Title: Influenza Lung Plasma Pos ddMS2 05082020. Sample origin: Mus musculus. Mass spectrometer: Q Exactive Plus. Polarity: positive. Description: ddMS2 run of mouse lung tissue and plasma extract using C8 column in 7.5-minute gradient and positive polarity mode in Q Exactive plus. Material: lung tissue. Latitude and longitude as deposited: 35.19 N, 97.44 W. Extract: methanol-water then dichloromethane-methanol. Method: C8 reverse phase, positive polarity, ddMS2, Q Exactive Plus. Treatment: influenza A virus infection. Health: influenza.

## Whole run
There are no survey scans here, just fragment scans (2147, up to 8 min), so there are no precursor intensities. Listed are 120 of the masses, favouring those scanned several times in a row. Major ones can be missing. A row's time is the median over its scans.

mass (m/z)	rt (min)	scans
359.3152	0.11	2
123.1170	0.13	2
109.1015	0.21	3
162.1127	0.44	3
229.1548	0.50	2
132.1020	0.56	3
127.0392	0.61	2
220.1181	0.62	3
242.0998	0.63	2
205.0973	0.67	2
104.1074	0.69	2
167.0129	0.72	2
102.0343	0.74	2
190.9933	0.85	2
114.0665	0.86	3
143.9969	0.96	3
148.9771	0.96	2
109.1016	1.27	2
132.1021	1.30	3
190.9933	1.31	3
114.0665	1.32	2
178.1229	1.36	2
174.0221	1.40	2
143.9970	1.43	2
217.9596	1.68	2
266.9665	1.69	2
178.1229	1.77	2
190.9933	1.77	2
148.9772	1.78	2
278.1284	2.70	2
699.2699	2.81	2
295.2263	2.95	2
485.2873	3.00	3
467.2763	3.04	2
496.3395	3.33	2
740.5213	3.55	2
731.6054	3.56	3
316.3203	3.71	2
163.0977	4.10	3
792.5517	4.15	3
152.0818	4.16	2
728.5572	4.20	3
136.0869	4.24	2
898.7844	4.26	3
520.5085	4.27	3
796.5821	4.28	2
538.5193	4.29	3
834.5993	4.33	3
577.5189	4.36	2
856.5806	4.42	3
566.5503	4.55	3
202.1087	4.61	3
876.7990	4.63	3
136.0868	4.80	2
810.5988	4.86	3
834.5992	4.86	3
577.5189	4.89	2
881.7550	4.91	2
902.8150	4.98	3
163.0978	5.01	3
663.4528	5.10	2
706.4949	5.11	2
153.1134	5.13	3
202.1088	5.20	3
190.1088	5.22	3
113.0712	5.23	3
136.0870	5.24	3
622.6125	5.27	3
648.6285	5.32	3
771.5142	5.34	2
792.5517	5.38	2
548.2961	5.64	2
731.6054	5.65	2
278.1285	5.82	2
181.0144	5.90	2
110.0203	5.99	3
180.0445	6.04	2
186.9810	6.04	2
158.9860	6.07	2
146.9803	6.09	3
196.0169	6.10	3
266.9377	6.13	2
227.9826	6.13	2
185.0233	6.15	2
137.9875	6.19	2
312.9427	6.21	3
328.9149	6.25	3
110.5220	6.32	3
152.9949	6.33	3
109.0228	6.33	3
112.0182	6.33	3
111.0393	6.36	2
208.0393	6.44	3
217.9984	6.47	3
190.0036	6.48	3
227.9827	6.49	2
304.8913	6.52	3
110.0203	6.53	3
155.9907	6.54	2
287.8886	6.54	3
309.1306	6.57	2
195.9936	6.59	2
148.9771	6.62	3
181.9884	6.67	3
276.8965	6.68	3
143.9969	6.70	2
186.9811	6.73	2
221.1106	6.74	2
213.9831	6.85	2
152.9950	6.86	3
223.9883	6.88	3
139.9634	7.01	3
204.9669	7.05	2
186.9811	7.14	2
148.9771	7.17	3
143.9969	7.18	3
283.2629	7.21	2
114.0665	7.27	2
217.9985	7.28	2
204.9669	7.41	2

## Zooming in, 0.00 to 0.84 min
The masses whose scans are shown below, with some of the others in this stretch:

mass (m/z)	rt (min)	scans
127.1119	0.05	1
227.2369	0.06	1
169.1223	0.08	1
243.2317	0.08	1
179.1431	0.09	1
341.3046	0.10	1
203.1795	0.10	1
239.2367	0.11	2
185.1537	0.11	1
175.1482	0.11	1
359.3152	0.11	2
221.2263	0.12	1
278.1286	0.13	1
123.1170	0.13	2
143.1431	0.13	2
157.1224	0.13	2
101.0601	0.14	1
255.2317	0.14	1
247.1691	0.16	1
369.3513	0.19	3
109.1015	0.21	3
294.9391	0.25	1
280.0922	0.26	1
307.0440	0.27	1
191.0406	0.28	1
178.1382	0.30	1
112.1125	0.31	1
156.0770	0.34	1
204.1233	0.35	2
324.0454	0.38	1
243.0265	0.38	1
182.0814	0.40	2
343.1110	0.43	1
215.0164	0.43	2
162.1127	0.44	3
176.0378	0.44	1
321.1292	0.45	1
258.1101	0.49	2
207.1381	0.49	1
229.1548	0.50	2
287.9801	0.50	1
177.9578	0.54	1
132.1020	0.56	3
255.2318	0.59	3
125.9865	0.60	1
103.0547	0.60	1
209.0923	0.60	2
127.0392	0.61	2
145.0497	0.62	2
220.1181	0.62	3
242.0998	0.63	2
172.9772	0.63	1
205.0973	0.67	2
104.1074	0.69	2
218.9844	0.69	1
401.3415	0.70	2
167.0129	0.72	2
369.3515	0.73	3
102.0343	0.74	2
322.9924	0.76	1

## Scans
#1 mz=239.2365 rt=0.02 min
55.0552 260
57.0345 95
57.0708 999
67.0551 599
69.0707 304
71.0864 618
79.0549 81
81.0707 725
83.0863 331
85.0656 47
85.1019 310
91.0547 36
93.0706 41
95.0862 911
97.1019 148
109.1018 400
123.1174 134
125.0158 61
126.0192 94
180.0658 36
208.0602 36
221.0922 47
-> The ion is C16H31O+.

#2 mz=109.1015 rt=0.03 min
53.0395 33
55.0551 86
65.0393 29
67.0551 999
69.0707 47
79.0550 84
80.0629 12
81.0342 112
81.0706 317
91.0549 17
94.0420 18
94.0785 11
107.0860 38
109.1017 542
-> The ion is C8H13+.

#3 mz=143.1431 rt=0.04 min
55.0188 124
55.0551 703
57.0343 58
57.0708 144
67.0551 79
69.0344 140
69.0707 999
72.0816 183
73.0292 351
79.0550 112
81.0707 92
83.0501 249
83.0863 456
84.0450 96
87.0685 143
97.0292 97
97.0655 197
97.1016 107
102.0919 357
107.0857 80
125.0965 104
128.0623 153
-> Ion C9H19O+, likely [M+H]+ of C9H18O; structure open.

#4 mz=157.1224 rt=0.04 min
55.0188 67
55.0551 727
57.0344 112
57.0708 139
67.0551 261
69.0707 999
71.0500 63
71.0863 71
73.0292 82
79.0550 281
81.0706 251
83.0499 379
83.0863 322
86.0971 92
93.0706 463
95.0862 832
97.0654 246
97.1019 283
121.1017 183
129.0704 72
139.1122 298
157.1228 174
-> Ion C9H17O2+, likely [M+H]+ of C9H16O2; structure open. Likely class: Lactones.
Possible structures for C9H16O2 [M+H]+ (probability):
0.07 Hept-trans-2-en-1-yl acetate, CCCCC=CCOC(C)=O
0.06 hex-2-en-1-yl propanoate, CCCC=CCOC(=O)CC
0.04 Delta-nonalactone, CCCCC1CCCC(=O)O1
0.03 Allyl hexanoate, C=CCOC(=O)CCCCC
0.80 other

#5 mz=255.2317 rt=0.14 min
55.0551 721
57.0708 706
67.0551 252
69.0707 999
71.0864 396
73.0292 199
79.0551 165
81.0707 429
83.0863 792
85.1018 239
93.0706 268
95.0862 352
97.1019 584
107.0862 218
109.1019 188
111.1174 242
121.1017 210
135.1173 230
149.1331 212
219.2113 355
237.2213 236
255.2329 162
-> The ion is C16H31O2+.

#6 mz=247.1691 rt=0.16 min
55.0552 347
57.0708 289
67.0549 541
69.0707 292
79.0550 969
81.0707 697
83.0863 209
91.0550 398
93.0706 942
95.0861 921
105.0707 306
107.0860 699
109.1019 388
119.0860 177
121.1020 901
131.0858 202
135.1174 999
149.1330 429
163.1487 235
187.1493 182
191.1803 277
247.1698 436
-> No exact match. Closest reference: FA 18:3;O ([M+H-H2O]+ 277.2162), shifted by -30.0470 (-C2H6). Ion formula C16H23O2+. The formula is firmer than the structure.

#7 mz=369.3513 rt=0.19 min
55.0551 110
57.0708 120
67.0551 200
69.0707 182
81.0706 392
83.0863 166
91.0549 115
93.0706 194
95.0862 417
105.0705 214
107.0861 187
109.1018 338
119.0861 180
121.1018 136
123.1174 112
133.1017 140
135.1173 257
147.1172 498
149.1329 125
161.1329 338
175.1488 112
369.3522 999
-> The ion is C27H45+. Likely class: Steroids and steroid derivatives.

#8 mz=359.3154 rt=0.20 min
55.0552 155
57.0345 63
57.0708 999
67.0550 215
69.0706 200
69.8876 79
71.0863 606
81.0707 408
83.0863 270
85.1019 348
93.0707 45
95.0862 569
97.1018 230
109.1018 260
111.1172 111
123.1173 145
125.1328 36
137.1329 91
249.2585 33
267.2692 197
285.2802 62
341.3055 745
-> C21H42O4, seen as [M+H]+: MG 18:0. Branching and the place of the chain on the backbone are not determined.

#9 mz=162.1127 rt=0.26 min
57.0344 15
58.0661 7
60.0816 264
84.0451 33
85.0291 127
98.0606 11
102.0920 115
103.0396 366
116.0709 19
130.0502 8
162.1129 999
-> The ion is C7H16NO3+.

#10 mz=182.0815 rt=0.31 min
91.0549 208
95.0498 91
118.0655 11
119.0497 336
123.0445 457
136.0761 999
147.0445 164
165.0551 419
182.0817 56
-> The ion is C9H12NO3+. Likely class: Carboxylic acids and derivatives.

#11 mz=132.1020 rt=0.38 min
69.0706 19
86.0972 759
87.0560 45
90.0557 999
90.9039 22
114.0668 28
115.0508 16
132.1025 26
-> Ion C6H14NO2+, likely [M+H]+ of C6H13NO2; structure open.
Possible structures for C6H13NO2 [M+H]+ (probability):
0.05 2-(propan-2-ylamino)propanoic acid, CC(C)NC(C)C(=O)O
0.05 Leucine, CC(C)CC(N)C(=O)O
0.90 other

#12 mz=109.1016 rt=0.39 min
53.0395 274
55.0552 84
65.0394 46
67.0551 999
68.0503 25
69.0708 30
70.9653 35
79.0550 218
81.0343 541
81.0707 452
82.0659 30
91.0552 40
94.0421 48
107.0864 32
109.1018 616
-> The ion is C8H13+.

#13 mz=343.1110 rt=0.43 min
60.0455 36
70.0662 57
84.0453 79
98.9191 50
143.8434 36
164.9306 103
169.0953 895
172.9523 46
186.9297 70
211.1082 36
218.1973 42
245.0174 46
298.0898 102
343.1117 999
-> Ion C12H20N2NaO8+, likely [M+Na]+ of C12H20N2O8; structure open. Likely class: Carboxylic acids and derivatives. Another ion of the same compound would help confirm this.

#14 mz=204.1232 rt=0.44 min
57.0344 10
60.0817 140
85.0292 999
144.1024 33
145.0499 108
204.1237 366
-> The ion is C9H18NO4+.

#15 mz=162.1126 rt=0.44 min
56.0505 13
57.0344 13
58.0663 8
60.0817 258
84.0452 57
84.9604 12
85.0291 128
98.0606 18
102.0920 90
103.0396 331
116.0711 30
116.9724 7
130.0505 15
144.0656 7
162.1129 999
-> The ion is C7H16NO3+.

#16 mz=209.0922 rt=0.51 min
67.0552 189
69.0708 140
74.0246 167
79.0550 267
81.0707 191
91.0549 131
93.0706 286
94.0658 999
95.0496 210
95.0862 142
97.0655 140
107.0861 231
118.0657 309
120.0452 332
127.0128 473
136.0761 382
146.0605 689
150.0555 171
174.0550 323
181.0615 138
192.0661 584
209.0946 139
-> Best structure, with high confidence: Kynurenine, Nc1ccccc1C(=O)CC(N)C(=O)O (C10H12N2O3, [M+H]+).
Possible structures for C10H12N2O3 [M+H]+ (probability):
0.91 Kynurenine, Nc1ccccc1C(=O)CC(N)C(=O)O
0.09 other

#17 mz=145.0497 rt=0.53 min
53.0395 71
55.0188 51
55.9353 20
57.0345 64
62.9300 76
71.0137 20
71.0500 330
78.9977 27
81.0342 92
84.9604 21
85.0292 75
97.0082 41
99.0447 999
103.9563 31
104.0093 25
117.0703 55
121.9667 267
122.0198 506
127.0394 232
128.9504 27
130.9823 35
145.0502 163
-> The ion is C6H9O4+.

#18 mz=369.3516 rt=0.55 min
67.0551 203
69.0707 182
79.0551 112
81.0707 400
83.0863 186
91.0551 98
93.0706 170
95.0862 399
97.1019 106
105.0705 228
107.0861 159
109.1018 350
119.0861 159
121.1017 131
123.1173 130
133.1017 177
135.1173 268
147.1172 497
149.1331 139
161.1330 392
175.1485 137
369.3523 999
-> The ion is C27H45+.

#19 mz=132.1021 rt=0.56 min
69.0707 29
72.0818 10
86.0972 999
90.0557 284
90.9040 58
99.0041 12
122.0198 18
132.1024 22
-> Ion C6H14NO2+, likely [M+H]+ of C6H13NO2; structure open. Likely class: Carboxylic acids and derivatives.
Possible structures for C6H13NO2 [M+H]+ (probability):
0.24 Leucine, CC(C)CC(N)C(=O)O
0.13 Isoleucine, CCC(C)C(N)C(=O)O
0.03 Norleucine, CCCCC(N)C(=O)O
0.60 other

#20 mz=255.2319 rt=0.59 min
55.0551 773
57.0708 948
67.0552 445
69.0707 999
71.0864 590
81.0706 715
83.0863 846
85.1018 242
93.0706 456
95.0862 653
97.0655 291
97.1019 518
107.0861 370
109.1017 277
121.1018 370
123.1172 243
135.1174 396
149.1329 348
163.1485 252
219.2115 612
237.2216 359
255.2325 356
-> The ion is C16H31O2+.

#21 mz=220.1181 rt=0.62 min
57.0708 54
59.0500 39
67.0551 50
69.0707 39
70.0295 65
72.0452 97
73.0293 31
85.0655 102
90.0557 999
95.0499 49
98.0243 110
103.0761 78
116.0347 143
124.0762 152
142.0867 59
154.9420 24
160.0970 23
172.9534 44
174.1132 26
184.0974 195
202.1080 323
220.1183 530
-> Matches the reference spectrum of pantothenic acid. Formula C9H17NO5, ion [M+H]+, structure C(O)C(C)(C)C(O)C(=O)NCCC(=O)O.

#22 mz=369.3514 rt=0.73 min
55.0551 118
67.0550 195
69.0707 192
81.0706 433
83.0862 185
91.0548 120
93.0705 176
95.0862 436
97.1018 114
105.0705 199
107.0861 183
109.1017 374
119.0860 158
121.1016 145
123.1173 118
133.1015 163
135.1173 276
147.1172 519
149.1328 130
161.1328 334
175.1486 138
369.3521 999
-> The ion is C27H45+.

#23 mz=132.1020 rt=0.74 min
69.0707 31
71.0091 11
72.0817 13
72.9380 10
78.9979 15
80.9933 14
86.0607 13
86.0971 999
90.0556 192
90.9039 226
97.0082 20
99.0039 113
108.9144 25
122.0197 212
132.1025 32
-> Ion C6H14NO2+, likely [M+H]+ of C6H13NO2; structure open.
Possible structures for C6H13NO2 [M+H]+ (probability):
0.25 Leucine, CC(C)CC(N)C(=O)O
0.13 Isoleucine, CCC(C)C(N)C(=O)O
0.03 Norleucine, CCCCC(N)C(=O)O
0.59 other

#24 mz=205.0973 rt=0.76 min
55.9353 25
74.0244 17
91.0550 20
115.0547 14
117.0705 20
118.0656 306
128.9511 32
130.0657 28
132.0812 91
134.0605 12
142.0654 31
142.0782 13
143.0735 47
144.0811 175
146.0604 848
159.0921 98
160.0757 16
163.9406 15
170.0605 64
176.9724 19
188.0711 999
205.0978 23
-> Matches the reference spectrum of Tryptophan. Formula C11H12N2O2, ion [M+H]+, structure NC(Cc1c[nH]c2ccccc12)C(=O)O. Alternative with the same formula: O=C(O)CNCc1c[nH]c2ccccc12.

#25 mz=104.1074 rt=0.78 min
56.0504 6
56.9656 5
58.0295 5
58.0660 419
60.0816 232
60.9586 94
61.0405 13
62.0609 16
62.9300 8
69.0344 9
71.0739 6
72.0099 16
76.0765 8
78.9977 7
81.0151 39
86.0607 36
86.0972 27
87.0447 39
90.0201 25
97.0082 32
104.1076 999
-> The ion is C5H14NO+.

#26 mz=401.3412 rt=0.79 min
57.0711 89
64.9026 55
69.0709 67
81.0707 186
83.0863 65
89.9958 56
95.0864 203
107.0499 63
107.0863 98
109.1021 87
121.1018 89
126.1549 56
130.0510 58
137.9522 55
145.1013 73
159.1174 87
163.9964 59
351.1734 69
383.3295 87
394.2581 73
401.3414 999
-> The ion is C27H45O2+.
Possible structures for C27H44O2 [M+H]+ (probability):
0.31 alfacalcidol, C=C1C(=CC=C2CCCC3(C)C2CCC3C(C)CCCC(C)C)CC(O)CC1O
0.12 25-epoxycholesterol, CC(CCC1OC1(C)C)C1CCC2C3CC=C4CC(O)CCC4(C)C3CCC12C
0.07 7-Oxocholesterol, CC(C)CCCC(C)C1CCC2C3C(=O)C=C4CC(O)CCC4(C)C3CCC12C
0.50 other

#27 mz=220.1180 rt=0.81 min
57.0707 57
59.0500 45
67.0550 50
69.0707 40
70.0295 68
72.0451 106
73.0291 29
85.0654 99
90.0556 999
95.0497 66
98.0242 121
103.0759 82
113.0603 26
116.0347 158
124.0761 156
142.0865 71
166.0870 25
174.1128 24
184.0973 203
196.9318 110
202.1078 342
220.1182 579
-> Neutral formula C9H17NO5 ([M+H]+); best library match pantothenic acid, SMILES CC(C)(CO)C(O)C(=O)NCCC(=O)O.

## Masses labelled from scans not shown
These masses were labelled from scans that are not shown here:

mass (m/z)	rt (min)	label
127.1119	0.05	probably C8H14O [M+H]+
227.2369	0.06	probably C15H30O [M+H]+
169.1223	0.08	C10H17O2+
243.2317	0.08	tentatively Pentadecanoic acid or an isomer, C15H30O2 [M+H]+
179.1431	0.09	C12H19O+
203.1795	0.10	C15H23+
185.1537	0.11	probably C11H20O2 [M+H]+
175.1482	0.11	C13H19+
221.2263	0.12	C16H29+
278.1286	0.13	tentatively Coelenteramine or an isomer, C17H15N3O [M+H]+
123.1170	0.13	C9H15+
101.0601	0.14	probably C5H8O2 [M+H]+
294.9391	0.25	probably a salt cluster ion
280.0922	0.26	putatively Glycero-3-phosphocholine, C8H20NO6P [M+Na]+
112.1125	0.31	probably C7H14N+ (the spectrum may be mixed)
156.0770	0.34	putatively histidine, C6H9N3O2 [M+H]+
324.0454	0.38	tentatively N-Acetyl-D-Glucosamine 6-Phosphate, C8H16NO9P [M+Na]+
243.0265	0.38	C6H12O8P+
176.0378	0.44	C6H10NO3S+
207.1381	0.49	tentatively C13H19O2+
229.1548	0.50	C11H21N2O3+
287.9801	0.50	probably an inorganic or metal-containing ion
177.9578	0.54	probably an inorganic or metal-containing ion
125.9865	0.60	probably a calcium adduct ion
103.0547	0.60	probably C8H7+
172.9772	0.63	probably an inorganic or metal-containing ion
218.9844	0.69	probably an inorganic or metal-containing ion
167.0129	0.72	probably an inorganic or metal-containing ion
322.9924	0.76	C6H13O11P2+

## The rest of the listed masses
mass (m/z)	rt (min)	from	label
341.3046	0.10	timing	probably [M+H-H2O]+ of the molecule that gives 359.3152 (putatively MG 18:0)
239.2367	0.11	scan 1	C16H31O+
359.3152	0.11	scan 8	putatively MG 18:0, C21H42O4 [M+H]+
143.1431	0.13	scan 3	probably C9H18O [M+H]+
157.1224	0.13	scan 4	probably C9H16O2 [M+H]+
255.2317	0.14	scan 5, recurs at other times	C16H31O2+ (perhaps background, or a peak's tail)
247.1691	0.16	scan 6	C16H23O2+
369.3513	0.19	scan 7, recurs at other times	C27H45+ (perhaps background, or a peak's tail)
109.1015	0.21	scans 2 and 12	C8H13+
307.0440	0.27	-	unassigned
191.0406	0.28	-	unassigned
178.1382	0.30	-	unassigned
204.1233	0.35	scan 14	C9H18NO4+
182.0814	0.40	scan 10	C9H12NO3+
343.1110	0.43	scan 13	probably C12H20N2O8 [M+Na]+
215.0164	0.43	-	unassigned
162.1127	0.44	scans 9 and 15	C7H16NO3+
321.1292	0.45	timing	probably [M+H]+ of the molecule that gives 343.1110 (C12H20N2O8)
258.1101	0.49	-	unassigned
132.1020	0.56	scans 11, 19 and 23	probably C6H13NO2 [M+H]+
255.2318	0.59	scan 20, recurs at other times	C16H31O2+ (perhaps background, or a peak's tail)
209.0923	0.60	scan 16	Kynurenine, C10H12N2O3 [M+H]+
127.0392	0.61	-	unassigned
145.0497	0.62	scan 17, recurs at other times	C6H9O4+ (perhaps background, or a peak's tail)
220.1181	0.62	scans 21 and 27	putatively pantothenic acid, C9H17NO5 [M+H]+
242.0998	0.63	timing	probably [M+Na]+ of the molecule that gives 220.1181 (putatively pantothenic acid)
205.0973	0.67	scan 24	putatively Tryptophan or an isomer, C11H12N2O2 [M+H]+
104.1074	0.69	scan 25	C5H14NO+
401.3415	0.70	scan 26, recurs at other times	C27H45O2+ (perhaps background, or a peak's tail)
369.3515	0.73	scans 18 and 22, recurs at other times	C27H45+ (perhaps background, or a peak's tail)
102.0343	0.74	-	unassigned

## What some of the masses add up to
- At 0.11 min, 2 masses probably come from one molecule, putatively MG 18:0 (C21H42O4): 359.3152 [M+H]+ and 341.3046 [M+H-H2O]+.
- At 0.43 min, 2 masses probably come from one molecule, C12H20N2O8: 343.1110 [M+Na]+ and 321.1292 [M+H]+.
- At 0.62 min, 2 masses probably come from one molecule, putatively pantothenic acid (C9H17NO5): 220.1181 [M+H]+ and 242.0998 [M+Na]+.